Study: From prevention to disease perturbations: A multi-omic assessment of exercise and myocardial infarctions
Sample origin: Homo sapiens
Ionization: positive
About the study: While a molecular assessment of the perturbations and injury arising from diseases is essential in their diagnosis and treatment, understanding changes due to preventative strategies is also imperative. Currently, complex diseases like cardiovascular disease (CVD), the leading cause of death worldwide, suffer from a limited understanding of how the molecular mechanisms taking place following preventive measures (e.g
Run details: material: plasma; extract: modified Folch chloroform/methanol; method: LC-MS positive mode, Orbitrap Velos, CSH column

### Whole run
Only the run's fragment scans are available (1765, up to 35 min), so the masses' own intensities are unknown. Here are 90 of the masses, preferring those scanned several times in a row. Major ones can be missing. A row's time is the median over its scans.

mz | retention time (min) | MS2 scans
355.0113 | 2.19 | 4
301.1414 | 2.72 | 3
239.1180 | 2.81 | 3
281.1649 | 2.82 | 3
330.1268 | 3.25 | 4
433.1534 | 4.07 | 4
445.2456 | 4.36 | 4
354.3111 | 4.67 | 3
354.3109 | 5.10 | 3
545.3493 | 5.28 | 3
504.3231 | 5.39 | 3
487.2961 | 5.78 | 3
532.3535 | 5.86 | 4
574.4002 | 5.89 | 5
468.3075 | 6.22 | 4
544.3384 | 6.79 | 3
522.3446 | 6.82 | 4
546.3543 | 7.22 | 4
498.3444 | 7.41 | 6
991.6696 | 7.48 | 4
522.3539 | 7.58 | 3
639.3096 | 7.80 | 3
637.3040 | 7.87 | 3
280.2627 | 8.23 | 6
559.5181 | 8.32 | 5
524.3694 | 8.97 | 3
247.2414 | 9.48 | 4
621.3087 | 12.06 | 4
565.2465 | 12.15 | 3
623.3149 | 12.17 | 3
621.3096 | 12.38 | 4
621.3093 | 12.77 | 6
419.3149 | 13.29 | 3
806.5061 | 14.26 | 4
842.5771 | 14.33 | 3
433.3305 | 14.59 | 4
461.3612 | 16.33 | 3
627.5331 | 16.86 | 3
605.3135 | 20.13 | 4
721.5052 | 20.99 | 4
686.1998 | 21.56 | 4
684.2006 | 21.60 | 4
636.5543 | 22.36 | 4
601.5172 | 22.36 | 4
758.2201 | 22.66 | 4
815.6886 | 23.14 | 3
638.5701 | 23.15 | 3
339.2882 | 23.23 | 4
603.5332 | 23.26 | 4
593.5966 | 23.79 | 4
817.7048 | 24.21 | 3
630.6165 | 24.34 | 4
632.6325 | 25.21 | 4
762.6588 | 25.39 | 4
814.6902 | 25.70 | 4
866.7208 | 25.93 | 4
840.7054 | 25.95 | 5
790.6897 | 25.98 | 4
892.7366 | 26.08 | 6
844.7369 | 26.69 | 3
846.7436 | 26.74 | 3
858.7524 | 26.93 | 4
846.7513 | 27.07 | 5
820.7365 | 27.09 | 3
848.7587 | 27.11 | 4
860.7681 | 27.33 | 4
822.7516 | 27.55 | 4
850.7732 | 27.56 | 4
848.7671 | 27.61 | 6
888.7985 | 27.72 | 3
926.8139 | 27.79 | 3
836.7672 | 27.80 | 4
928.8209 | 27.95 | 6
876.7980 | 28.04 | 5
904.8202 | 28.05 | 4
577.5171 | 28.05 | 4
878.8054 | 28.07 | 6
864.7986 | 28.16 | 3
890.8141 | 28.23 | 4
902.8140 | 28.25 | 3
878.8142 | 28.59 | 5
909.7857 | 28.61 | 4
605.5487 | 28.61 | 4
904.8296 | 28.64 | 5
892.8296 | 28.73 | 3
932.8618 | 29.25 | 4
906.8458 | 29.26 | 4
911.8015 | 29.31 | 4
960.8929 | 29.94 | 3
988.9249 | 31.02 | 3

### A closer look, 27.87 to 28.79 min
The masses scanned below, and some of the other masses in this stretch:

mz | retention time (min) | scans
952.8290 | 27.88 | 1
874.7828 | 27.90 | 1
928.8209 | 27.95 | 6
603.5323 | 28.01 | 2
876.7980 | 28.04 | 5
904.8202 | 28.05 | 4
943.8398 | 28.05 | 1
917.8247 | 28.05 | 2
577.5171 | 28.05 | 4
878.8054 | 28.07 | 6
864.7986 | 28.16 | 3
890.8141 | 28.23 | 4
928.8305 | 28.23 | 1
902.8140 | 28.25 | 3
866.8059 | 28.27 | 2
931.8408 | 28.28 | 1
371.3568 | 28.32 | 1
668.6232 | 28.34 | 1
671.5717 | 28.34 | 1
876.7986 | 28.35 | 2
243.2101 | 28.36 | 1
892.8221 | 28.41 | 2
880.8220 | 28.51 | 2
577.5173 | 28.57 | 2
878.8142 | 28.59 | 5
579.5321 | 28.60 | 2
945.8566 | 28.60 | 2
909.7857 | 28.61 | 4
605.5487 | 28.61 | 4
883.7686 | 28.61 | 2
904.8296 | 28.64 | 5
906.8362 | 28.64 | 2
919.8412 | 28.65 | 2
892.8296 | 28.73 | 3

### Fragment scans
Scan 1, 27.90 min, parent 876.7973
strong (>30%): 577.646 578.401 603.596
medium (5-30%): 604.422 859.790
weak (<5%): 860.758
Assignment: Tentative composition C55H106NO6+. This scan alone may not settle the call.

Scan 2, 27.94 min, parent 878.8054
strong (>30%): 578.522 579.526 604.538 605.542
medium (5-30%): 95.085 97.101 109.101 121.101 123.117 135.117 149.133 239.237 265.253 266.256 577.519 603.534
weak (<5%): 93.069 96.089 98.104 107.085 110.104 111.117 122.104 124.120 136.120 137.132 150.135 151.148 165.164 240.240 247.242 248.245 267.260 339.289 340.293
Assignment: Ion formula C55H106NO6+; adduct and structure open. The selected precursor is its M+2 isotope peak.

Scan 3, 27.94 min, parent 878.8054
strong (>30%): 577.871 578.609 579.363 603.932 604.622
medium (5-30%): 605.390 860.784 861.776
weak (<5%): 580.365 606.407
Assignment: Tentative composition C55H106NO6+. The selected precursor is its M+2 isotope peak.

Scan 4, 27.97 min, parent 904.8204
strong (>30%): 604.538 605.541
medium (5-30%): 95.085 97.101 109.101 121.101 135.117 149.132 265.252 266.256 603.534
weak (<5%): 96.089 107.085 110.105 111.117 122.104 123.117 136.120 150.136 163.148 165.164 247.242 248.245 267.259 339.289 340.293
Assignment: Tentative composition C57H108NO6+. The selected precursor is its M+2 isotope peak.

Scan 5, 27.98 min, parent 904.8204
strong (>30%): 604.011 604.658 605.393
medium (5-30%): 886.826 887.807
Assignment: Tentative composition C57H108NO6+. The selected precursor is its M+2 isotope peak.

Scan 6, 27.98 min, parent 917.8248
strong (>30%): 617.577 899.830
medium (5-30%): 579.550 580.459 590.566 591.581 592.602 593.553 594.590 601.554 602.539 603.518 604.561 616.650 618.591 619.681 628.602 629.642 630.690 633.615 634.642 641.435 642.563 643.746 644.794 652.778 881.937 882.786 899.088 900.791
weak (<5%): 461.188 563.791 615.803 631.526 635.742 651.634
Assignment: Tentative composition C57H109N2O6+. This scan alone may not settle the call.

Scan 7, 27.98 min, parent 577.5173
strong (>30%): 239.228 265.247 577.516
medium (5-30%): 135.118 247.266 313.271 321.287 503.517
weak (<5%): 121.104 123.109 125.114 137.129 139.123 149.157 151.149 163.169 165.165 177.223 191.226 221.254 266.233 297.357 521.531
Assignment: Tentative composition C37H69O4+. Some main peaks are unassigned, so the spectrum may be mixed.

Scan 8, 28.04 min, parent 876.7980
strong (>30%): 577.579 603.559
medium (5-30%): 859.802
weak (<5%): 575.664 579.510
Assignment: Tentative composition C55H106NO6+. (p = 0.82).
Fragment ions: 603.559 C39H73NO3+•

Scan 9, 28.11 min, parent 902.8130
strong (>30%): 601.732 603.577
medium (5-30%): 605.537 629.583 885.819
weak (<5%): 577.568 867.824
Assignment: Tentative composition C57H108NO6+.

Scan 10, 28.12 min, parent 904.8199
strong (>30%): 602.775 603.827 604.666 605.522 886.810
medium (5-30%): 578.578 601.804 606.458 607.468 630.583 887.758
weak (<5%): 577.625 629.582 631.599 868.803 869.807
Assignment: Tentative composition C57H108NO6+. The selected precursor is its M+2 isotope peak.

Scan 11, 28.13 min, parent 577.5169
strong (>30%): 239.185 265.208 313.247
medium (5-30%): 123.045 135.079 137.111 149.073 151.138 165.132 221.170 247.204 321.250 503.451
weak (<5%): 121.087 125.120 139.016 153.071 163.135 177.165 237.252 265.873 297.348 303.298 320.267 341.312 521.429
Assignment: Ion formula C37H69O4+; adduct and structure open. This scan alone may not settle the call.

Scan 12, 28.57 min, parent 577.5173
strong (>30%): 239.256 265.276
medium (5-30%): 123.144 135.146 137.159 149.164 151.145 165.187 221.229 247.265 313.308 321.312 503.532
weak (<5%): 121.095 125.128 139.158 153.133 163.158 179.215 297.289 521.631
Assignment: Ion formula C37H69O4+; adduct and structure open. This scan alone may not settle the call.

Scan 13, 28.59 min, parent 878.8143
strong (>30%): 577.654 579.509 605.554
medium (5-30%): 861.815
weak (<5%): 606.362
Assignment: Ion formula C55H108NO6+; adduct and structure open. This scan alone may not settle the call.

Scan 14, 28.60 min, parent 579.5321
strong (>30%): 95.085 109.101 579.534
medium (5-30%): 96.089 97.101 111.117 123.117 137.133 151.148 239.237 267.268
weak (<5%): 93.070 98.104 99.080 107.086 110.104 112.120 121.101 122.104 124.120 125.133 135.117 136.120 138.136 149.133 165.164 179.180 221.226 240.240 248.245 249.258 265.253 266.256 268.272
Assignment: Tentative composition C37H71O4+.
Fragment ions: 95.085 C7H11+ | 97.101 C7H13+ | 109.101 C8H13+ | 111.117 C8H15+ | 121.101 C9H13+ | 123.117 C9H15+ | 125.133 C9H17+ | 135.117 C10H15+ | 137.133 C10H17+ | 151.148 C11H19+ | 165.164 C12H21+ | 221.226 C16H29+ | 239.237 C16H31O+ | 249.258 C18H33+ | 267.268 C18H35O+ | 579.534 C37H71O4+ precursor

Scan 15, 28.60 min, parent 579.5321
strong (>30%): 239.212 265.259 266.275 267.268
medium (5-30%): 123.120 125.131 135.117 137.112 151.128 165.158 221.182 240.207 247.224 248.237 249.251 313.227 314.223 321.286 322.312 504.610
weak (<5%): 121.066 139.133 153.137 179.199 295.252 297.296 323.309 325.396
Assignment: Ion formula C37H71O4+; adduct and structure open. This scan alone may not settle the call.

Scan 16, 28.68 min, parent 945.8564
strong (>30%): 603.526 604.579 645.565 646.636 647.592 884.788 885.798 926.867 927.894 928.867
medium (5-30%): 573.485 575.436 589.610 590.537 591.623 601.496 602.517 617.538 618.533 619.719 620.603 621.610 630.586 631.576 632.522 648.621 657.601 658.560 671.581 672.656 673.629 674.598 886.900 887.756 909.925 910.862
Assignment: Tentative composition C59H113N2O6+. This ion alone may not settle the call.

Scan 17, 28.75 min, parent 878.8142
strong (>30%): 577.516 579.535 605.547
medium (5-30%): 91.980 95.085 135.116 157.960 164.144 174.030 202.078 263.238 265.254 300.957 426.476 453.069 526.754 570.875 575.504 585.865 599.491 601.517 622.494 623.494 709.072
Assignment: Lipid: TG 52:1 (C55H104O6, [M+NH4]+).
Fragment ions: 95.085 C7H11+ | 164.144 C11H18N+ | 579.535 C37H71O4+

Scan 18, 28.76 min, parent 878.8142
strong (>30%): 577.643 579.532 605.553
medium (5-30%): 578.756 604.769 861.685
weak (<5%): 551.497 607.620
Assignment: Likely formula C55H104O6 ([M+NH4]+, ion C55H108NO6+).

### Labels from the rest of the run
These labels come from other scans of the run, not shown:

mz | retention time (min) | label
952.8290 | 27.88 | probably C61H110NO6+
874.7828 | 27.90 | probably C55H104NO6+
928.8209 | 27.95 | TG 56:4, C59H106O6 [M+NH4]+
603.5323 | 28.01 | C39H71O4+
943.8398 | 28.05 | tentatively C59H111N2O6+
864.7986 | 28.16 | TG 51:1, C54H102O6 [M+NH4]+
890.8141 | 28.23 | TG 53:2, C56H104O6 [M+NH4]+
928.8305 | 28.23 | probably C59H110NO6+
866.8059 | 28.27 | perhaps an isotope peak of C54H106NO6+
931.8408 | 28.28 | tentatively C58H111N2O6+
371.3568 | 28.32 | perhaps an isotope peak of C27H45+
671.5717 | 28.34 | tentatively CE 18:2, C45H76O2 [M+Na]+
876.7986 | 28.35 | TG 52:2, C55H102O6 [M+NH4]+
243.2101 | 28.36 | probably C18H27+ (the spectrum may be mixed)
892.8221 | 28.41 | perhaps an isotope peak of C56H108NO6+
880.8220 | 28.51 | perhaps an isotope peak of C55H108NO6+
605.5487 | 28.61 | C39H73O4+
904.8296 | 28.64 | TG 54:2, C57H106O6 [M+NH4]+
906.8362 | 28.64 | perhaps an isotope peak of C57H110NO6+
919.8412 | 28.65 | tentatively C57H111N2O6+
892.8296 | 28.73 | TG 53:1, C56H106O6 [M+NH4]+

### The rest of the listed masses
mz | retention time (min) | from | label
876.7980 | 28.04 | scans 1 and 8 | tentatively C55H106NO6+
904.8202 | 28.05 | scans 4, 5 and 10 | perhaps an isotope peak of C57H108NO6+
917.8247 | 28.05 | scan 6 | tentatively C57H109N2O6+
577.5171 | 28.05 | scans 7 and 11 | tentatively C37H69O4+ (the spectrum may be mixed)
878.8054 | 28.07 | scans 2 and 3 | perhaps an isotope peak of C55H106NO6+
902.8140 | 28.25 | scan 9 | tentatively C57H108NO6+
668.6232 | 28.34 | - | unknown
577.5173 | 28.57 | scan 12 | probably C37H69O4+
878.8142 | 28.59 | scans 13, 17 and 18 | TG 52:1, C55H104O6 [M+NH4]+
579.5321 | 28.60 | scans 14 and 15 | tentatively C37H71O4+
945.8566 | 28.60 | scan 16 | tentatively C59H113N2O6+
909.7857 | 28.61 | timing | probably [M+Na]+ of the molecule that gives 904.8296 (TG 54:2)
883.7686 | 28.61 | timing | probably [M+Na]+ of the molecule that gives 878.8142 (TG 52:1)

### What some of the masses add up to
- At 28.59 min, 2 masses probably come from one molecule, TG 52:1 (C55H104O6): 878.8142 [M+NH4]+ and 883.7686 [M+Na]+.
- At 28.64 min, 2 masses probably come from one molecule, TG 54:2 (C57H106O6): 904.8296 [M+NH4]+ and 909.7857 [M+Na]+.